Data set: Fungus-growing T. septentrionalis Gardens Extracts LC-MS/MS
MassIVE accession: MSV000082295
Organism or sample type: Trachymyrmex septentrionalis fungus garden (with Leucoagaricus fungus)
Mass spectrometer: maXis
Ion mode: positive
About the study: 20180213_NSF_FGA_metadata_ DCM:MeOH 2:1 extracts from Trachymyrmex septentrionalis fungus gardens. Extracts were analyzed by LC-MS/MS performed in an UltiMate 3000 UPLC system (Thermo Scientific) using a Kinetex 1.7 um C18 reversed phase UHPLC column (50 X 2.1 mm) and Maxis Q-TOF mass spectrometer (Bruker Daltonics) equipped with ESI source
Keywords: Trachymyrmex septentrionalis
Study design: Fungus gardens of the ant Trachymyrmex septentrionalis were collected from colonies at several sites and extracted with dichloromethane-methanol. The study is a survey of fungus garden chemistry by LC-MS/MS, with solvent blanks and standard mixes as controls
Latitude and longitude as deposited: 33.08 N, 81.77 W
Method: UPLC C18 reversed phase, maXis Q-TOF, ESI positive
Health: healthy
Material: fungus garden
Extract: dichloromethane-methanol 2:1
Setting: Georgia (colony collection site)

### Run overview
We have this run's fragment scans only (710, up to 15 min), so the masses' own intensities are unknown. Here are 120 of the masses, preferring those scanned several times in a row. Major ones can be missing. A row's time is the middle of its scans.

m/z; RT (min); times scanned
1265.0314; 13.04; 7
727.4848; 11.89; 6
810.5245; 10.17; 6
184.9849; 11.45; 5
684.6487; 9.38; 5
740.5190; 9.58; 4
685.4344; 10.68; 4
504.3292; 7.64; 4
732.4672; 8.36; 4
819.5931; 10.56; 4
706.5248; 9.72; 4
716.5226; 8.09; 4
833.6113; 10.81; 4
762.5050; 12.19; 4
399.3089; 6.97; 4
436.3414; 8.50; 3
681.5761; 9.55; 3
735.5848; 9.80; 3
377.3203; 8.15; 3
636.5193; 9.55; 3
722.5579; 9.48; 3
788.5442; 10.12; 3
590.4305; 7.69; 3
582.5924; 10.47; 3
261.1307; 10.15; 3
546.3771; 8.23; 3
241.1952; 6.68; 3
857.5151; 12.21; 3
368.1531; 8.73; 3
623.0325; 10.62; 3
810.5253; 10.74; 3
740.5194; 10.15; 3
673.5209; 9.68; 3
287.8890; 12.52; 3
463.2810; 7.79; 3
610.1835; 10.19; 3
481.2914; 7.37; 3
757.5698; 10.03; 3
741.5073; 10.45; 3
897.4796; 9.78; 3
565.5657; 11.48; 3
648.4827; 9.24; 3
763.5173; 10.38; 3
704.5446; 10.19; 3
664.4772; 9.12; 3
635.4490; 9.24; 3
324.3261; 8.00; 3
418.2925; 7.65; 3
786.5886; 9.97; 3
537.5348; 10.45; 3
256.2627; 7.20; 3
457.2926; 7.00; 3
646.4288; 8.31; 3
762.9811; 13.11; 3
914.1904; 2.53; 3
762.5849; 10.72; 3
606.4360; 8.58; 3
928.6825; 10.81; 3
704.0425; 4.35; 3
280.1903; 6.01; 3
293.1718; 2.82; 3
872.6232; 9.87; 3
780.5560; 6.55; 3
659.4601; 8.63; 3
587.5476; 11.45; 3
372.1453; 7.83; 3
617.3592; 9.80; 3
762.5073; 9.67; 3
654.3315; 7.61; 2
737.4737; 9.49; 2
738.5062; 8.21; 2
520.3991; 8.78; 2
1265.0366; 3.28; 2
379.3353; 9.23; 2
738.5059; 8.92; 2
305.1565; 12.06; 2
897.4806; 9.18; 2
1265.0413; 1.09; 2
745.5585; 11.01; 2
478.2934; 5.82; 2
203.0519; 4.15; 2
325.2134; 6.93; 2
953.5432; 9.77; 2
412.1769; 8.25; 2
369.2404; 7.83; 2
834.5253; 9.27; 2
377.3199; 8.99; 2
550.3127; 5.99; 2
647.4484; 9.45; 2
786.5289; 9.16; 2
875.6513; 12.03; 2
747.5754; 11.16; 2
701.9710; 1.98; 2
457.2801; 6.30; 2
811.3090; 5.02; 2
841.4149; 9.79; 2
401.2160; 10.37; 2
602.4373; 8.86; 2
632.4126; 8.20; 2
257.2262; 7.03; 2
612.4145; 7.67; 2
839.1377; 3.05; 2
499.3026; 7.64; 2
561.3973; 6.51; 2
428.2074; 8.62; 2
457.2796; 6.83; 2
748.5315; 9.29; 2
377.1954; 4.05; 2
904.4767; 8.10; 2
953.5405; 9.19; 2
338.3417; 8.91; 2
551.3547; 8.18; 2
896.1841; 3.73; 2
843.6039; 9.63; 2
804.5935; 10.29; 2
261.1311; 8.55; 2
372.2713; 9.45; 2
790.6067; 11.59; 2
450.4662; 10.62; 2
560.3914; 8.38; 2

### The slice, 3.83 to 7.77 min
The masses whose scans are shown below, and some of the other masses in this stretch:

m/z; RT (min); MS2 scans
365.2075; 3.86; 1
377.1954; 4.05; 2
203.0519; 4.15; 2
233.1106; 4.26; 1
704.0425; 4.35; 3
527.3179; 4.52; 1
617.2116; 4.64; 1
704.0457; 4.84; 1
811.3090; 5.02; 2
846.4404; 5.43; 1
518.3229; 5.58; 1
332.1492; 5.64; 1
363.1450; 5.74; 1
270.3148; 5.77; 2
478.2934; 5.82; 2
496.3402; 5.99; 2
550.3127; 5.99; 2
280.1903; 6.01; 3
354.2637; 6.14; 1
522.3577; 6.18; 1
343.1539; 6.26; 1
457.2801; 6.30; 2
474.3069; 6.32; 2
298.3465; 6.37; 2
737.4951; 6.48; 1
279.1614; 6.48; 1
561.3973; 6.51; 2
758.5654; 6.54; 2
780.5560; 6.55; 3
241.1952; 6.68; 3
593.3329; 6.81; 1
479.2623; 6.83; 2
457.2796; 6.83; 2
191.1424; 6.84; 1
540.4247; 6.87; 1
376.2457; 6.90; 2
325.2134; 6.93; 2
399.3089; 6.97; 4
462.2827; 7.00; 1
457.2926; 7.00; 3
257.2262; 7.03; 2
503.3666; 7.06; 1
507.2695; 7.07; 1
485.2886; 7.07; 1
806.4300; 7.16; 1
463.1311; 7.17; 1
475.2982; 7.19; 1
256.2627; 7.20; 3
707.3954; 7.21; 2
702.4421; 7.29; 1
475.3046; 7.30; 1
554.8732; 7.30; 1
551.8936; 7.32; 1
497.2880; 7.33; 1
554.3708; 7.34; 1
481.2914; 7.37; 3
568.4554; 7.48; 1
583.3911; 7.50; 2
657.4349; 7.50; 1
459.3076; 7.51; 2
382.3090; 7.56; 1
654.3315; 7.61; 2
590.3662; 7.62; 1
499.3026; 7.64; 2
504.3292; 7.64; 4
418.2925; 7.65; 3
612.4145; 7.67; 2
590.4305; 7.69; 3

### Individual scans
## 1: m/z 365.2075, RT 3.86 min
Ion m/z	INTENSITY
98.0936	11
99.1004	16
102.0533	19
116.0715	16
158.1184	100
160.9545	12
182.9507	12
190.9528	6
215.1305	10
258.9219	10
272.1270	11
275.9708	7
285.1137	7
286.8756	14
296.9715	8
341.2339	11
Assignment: C19H29N2O5+; most likely C19H28N2O5 as [M+H]+. No structure assigned. Estimated probability 0.81.
Peaks:
- m/z 116.0715 C5H10NO2+
- m/z 158.1184 C8H16NO2+
- m/z 215.1305 C14H17NO+•
- m/z 272.1270 C16H18NO3+

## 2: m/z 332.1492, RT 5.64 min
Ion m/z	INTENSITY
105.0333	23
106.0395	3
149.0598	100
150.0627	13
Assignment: [M+NH4]+ of C18H18O5: Diethylene glycol dibenzoate, O=C(OCCOCCOC(=O)c1ccccc1)c1ccccc1. Estimated probability 0.97. Likely class: Benzene and substituted derivatives.
Peaks:
- m/z 105.0333 C7H5O+ benzoyl
- m/z 149.0598 C9H9O2+
Candidates for C18H18O5 [M+NH4]+, with the chance of each:
- 0.97 Diethylene glycol dibenzoate, O=C(OCCOCCOC(=O)c1ccccc1)c1ccccc1
- 0.03 something else

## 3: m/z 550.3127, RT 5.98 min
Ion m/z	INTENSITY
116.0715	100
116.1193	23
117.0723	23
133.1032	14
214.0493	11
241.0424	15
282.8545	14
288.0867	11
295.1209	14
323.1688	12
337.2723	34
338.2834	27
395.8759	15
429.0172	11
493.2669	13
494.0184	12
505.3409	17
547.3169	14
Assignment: Low-mass fragments fit 116.1193 C5H14N3+, 116.0715 C5H10NO2+.

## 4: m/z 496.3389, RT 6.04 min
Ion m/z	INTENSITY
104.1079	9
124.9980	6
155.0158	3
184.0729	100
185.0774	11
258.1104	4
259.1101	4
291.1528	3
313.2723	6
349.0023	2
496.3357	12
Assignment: Lipid: LPC 16:0 (C24H50NO7P, [M+H]+).
Peaks:
- m/z 104.1079 C5H14NO+
- m/z 184.0729 C5H15NO4P+
- m/z 313.2723 C19H37O3+
- m/z 496.3357 C24H51NO7P+ precursor

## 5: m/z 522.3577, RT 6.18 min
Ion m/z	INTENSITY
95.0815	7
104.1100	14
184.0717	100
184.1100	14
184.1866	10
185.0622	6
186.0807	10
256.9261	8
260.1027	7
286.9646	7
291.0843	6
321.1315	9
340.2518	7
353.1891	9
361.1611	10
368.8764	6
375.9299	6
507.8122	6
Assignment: Tentative composition C26H53NO7P+. Estimated probability 0.64.
Peaks:
- m/z 184.1100 C6H19NO3P+

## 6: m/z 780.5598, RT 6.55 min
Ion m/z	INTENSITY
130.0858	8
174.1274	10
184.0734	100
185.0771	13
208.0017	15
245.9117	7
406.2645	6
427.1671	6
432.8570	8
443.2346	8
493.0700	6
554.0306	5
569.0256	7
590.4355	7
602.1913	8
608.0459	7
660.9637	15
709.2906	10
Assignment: Tentatively the lipid PC 36:5 (C44H78NO8P, [M+H]+). This scan alone may not settle the call. Estimated probability 0.67.
Peaks:
- m/z 130.0858 C6H12NO2+
- m/z 174.1274 C12H16N+
- m/z 184.0734 C5H15NO4P+
- m/z 590.4355 C35H61NO4P+

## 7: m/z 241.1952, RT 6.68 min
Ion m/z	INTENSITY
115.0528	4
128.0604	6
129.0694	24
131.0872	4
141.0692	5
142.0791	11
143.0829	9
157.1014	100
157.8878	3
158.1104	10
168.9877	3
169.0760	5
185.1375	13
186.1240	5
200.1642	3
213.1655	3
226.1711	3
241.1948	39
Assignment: Ion formula C18H25+; adduct and structure open. Estimated probability 1.00.
Peaks:
- m/z 129.0694 C10H9+
- m/z 141.0692 C11H9+
- m/z 142.0791 C11H10+•
- m/z 157.1014 C12H13+ (C6H12 lost)
- m/z 158.1104 C12H14+•
- m/z 241.1948 C18H25+ precursor

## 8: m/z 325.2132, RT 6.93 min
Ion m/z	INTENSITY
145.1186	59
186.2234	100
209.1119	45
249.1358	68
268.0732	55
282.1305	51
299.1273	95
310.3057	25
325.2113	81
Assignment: Ion formula C20H30NaO2+; adduct and structure open. This ion alone may not settle the call. Much of the strong signal is not assigned to this ion.

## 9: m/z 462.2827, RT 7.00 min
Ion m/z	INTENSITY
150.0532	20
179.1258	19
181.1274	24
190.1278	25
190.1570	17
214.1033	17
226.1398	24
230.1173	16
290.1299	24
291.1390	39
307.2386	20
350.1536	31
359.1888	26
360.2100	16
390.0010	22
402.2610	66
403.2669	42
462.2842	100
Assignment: Tentative composition C24H41NNaO6+.

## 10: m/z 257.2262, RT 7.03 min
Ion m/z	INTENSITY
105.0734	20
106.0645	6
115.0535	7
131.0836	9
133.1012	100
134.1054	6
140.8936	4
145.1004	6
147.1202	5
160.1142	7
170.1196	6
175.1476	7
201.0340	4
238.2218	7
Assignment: Tentative composition C19H29+. Possibly formed in the source. Estimated probability 0.82.
Peaks:
- m/z 115.0535 C9H7+
- m/z 133.1012 C10H13+
- m/z 145.1004 C11H13+
- m/z 175.1476 C13H19+ (C6H10 lost)

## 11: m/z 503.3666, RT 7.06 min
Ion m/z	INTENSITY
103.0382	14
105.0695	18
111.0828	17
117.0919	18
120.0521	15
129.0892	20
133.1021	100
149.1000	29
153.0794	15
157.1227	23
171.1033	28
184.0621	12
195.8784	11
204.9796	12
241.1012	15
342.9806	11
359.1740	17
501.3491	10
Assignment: Low-mass fragments fit 133.1021 C10H13+, 117.0919 C6H13O2+, 105.0695 C8H9+, 103.0382 C4H7O3+.

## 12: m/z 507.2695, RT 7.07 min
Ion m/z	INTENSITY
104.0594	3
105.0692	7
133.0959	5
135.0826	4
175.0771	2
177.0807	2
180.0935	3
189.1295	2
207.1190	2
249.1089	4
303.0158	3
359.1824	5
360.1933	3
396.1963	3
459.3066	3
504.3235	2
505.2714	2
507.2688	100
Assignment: Tentative composition C29H40NaO6+. This ion alone may not settle the call.

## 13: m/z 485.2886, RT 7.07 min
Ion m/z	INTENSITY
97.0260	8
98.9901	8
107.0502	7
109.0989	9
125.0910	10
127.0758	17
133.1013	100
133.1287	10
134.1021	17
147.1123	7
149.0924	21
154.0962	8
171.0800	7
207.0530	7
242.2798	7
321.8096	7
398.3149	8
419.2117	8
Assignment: [M+H]+ of C29H40O6, probably CCCc1ccc(C2OC(C(O)CO)C3OC(c4ccc(CCC)cc4)OC(CCC)C3O2)cc1. Estimated probability 0.83.
Peaks:
- m/z 107.0502 C7H7O+
- m/z 127.0758 C7H11O2+
- m/z 133.1013 C10H13+
- m/z 171.0800 C12H11O+
Candidates for C29H40O6 [M+H]+, with the chance of each:
- 0.83 CCCc1ccc(C2OC(C(O)CO)C3OC(c4ccc(CCC)cc4)OC(CCC)C3O2)cc1
- 0.17 something else

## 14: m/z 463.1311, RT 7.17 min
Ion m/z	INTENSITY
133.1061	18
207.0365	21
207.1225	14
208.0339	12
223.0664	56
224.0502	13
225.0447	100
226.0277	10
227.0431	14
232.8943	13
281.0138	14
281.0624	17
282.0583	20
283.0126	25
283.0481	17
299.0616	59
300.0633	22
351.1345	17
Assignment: Reads as siloxane background ion. Estimated probability 0.69.

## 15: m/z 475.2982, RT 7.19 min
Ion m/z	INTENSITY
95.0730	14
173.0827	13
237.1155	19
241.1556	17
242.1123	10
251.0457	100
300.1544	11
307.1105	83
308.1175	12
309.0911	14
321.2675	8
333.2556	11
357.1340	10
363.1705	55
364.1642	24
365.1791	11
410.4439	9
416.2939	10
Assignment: C28H44O4P+; most likely C28H43O4P as [M+H]+. No structure assigned. Estimated probability 0.91. Likely class: Organic phosphoric acids and derivatives.
Peaks:
- m/z 241.1556 C10H26O4P+
- m/z 251.0457 C12H12O4P+
- m/z 307.1105 C16H20O4P+
- m/z 308.1175 C16H21O4P+•
- m/z 363.1705 C20H28O4P+
Candidates for C28H43O4P [M+H]+, with the chance of each:
- 0.38 bis(2,4-ditert-butylphenyl) hydrogen phosphate, CC(C)(C)c1ccc(OP(=O)(O)Oc2ccc(C(C)(C)C)cc2C(C)(C)C)c(C(C)(C)C)c1
- 0.10 bis(4-tert-butylphenyl) 2-ethylhexyl phosphate, CCCCC(CC)COP(=O)(Oc1ccc(C(C)(C)C)cc1)Oc1ccc(C(C)(C)C)cc1
- 0.05 CC(C)(C)CC(C)(C)c1ccc(OP(=O)(O)Oc2ccc(C(C)(C)CC(C)(C)C)cc2)cc1
- 0.47 something else

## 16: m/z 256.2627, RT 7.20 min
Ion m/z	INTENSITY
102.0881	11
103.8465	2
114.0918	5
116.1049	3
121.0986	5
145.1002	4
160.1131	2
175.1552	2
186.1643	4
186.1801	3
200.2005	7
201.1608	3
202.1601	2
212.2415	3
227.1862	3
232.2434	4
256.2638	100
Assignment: Tentative composition C16H34NO+. This scan alone may not settle the call.

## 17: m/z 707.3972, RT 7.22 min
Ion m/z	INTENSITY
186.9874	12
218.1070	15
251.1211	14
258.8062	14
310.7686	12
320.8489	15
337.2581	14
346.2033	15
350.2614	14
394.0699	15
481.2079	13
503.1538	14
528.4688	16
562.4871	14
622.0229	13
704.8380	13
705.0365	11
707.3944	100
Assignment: Tentative composition C36H60NaO12+. This ion alone may not settle the call.

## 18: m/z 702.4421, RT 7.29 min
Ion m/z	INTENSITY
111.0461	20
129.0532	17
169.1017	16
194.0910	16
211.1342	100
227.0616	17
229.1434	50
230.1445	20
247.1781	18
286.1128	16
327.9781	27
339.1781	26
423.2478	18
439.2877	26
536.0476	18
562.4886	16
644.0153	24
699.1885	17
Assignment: C36H64NO12+; most likely C36H60O12 as [M+NH4]+. No structure assigned. This scan alone may not settle the call. Estimated probability 0.72.
Peaks:
- m/z 169.1017 C13H13+
- m/z 211.1342 C12H19O3+
- m/z 229.1434 C12H21O4+
- m/z 286.1128 C9H20NO9+
- m/z 339.1781 C18H27O6+
- m/z 439.2877 C21H43O9+

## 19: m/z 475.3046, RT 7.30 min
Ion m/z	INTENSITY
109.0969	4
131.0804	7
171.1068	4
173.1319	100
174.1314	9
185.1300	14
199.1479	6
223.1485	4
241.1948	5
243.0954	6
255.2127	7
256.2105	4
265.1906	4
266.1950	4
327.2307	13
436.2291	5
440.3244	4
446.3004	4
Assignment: Tentative composition C28H43O6+. This scan alone may not settle the call. Estimated probability 0.81.
Peaks:
- m/z 173.1319 C13H17+
- m/z 199.1479 C15H19+
- m/z 223.1485 C17H19+
- m/z 241.1948 C18H25+
- m/z 255.2127 C19H27+
- m/z 327.2307 C22H31O2+

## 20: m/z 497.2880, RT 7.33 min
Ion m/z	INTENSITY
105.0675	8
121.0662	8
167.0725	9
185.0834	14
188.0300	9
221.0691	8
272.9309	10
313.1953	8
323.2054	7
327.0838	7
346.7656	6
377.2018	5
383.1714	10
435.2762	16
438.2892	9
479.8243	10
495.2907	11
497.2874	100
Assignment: Tentative composition C28H42NaO6+. This ion alone may not settle the call.

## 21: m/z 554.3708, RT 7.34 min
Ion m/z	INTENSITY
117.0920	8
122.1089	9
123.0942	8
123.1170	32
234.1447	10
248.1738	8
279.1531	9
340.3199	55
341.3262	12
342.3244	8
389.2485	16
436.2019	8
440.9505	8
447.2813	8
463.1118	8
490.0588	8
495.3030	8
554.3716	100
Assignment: Low-mass fragments fit 123.1170 C9H15+, 117.0920 C6H13O2+.

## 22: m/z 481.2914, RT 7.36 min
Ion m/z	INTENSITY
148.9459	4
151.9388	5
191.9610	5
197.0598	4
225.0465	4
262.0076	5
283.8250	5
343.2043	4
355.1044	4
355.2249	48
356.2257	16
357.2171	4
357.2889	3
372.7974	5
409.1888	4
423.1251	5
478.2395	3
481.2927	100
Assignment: C28H42NaO5+; most likely C28H42O5 as [M+Na]+. No structure assigned. This scan alone may not settle the call. Estimated probability 0.78.
Peaks:
- m/z 197.0598 C13H9O2+
- m/z 343.2043 C25H27O+
- m/z 481.2927 C28H42NaO5+ precursor
Candidates for C28H42O5 [M+Na]+, with the chance of each:
- 0.30 Chaxine B, CC(C)C(C)C=CC(C)C1CCC2C(=CC(=O)OC3(C)CCC(O)CC3=O)C(=O)CCC21C
- 0.03 CC(C)C(C)C=CC(C)C1CCC2C(=CC(=O)OC3CCC(C)(O)C(=O)C3)C(=O)CCC21C
- 0.67 something else

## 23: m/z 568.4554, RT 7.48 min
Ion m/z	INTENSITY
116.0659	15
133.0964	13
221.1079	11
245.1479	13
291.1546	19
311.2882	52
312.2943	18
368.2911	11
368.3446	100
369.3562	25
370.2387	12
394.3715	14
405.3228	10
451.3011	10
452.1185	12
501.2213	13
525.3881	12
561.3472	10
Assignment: Tentative composition C33H62NO6+. This scan alone may not settle the call. Much of the strong signal is not assigned to this ion.

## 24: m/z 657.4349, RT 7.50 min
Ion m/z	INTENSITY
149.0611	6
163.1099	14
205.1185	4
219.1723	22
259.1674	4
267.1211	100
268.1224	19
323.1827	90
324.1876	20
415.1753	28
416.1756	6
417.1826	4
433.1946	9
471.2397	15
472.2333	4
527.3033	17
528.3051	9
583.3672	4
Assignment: Tentatively CC(C)(C)c1cc(CCC(=O)OCC(CO)(CO)COC(=O)CCc2cc(C(C)(C)C)c(O)c(C(C)(C)C)c2)cc(C(C)(C)C)c1O (C39H60O8, [M+H]+).

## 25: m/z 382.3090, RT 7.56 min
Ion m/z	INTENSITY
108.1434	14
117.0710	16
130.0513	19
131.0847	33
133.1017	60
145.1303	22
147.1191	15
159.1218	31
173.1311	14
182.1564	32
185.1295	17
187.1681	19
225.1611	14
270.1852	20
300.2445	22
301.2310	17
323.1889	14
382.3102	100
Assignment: Ion formula C26H40NO+; adduct and structure open. This scan alone may not settle the call.

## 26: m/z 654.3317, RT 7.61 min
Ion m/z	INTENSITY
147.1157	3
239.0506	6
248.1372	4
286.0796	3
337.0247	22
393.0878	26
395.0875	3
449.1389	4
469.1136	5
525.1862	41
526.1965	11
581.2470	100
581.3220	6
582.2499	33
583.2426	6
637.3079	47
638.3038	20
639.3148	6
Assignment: Tentative composition C33H54NO8P2+. The call may need more than this one scan. Estimated probability 0.58.
Peaks:
- m/z 393.0878 C15H23O8P2+
- m/z 581.2470 C29H43O8P2+ (C4H11N lost)
- m/z 637.3079 C33H51O8P2+ (NH3 lost)
- m/z 638.3038 C32H50NO8P2+ (CH4 lost)
Candidates for C33H50O8P2 [M+NH4]+, with the chance of each:
- 0.30 CC(C)(C)c1ccc(OP2(=O)OCC3(CO2)COP(=O)(Oc2ccc(C(C)(C)C)cc2C(C)(C)C)OC3)c(C(C)(C)C)c1
- 0.70 something else

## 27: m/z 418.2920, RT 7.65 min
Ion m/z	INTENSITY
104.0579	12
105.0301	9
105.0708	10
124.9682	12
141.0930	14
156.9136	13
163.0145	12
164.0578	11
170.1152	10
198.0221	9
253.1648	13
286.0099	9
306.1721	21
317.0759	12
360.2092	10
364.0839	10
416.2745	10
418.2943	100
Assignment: Tentative composition C25H40NO4+. This scan alone may not settle the call.

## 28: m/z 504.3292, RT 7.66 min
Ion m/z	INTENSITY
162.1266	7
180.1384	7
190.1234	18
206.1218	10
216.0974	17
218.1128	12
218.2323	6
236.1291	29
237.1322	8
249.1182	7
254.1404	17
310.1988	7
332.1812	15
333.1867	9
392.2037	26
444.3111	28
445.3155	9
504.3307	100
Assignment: C27H47NNaO6+; most likely C27H47NO6 as [M+Na]+. No structure assigned. This scan alone may not settle the call. Estimated probability 0.86.
Peaks:
- m/z 180.1384 C11H18NO+
- m/z 190.1234 C12H16NO+
- m/z 236.1291 C13H18NO3+
- m/z 254.1404 C13H20NO4+
- m/z 310.1988 C15H29NNaO4+
- m/z 332.1812 C17H27NNaO4+
- m/z 392.2037 C19H31NNaO6+
- m/z 504.3307 C27H47NNaO6+ precursor

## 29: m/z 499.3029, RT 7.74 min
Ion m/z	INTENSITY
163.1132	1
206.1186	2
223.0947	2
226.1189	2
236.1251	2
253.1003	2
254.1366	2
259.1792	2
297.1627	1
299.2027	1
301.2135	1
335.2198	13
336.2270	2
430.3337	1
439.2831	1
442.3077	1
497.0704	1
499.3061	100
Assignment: Precursor loses C2H4O2 to 439.2831. Low-mass fragments fit 163.1132 C11H15O+.

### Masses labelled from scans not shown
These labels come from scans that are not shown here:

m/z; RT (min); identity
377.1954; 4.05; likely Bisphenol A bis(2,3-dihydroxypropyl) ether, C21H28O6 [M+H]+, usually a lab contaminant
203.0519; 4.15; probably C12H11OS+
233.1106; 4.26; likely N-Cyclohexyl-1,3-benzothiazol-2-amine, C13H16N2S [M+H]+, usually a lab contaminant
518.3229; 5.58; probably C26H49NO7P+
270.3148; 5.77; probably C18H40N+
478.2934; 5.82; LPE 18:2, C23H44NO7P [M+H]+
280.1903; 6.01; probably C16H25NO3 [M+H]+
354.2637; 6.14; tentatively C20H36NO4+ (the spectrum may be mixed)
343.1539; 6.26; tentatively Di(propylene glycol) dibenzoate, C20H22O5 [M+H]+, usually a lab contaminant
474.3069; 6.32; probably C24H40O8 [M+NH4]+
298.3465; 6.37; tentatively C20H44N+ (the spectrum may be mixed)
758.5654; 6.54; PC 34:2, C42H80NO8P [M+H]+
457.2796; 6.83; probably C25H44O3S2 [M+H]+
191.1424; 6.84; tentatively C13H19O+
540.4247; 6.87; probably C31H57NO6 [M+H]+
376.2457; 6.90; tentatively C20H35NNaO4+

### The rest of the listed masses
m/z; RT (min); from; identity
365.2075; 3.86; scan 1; probably C19H28N2O5 [M+H]+
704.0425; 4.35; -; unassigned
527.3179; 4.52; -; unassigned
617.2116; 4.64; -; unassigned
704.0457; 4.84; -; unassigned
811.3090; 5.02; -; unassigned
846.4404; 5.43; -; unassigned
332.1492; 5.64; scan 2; Diethylene glycol dibenzoate, C18H18O5 [M+NH4]+, usually a lab contaminant
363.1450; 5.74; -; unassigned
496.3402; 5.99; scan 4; LPC 16:0, C24H50NO7P [M+H]+
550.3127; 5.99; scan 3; unassigned
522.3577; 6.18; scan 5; tentatively C26H53NO7P+
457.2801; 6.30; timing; probably [M+H]+ of the molecule that gives 474.3069 (C24H40O8)
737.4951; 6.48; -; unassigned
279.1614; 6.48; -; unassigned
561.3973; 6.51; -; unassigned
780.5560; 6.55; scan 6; tentatively PC 36:5, C44H78NO8P [M+H]+
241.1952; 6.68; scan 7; C18H25+
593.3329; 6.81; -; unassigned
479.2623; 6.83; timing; probably [M+Na]+ of the molecule that gives 457.2796 (C25H44O3S2)
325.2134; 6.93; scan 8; probably C20H30NaO2+ (the spectrum may be mixed)
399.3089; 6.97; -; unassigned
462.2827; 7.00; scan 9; tentatively C24H41NNaO6+
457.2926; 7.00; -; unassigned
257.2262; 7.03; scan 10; tentatively C19H29+
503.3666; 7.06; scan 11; unassigned
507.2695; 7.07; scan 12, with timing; probably [M+Na]+ of the molecule that gives 485.2886 (C29H40O6)
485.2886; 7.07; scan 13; likely CCCc1ccc(C2OC(C(O)CO)C3OC(c4ccc(CCC)cc4)OC(CCC)C3O2)cc1, C29H40O6 [M+H]+
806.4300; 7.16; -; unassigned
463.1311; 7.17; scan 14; probably a siloxane background ion
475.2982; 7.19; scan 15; probably C28H43O4P [M+H]+
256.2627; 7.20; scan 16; tentatively C16H34NO+
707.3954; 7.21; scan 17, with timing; probably [M+Na]+ of the molecule that gives 702.4421 (C36H60O12)
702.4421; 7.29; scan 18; probably C36H60O12 [M+NH4]+
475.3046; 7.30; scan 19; tentatively C28H43O6+
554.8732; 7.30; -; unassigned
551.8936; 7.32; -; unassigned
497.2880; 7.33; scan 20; tentatively C28H42NaO6+
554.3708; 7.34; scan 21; unassigned
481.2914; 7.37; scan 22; probably C28H42O5 [M+Na]+
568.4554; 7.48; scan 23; tentatively C33H62NO6+ (the spectrum may be mixed)
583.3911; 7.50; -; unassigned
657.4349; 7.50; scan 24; tentatively CC(C)(C)c1cc(CCC(=O)OCC(CO)(CO)COC(=O)CCc2cc(C(C)(C)C)c(O)c(C(C)(C)C)c2)cc(C(C)(C)C)c1O, C39H60O8 [M+H]+, usually a lab contaminant
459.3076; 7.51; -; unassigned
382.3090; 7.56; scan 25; probably C26H40NO+
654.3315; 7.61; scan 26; tentatively C33H54NO8P2+
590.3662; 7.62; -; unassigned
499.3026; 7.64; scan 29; unassigned
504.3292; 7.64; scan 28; probably C27H47NO6 [M+Na]+
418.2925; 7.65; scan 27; tentatively C25H40NO4+
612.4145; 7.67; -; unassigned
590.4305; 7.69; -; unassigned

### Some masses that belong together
- At 6.32 min, 2 masses probably come from one molecule, C24H40O8: 474.3069 [M+NH4]+ and 457.2801 [M+H]+.
- At 6.83 min, 2 masses probably come from one molecule, C25H44O3S2: 457.2796 [M+H]+ and 479.2623 [M+Na]+.
- At 7.07 min, 2 masses probably come from one molecule, likely CCCc1ccc(C2OC(C(O)CO)C3OC(c4ccc(CCC)cc4)OC(CCC)C3O2)cc1 (C29H40O6): 485.2886 [M+H]+ and 507.2695 [M+Na]+.
- At 7.29 min, 2 masses probably come from one molecule, C36H60O12: 702.4421 [M+NH4]+ and 707.3954 [M+Na]+.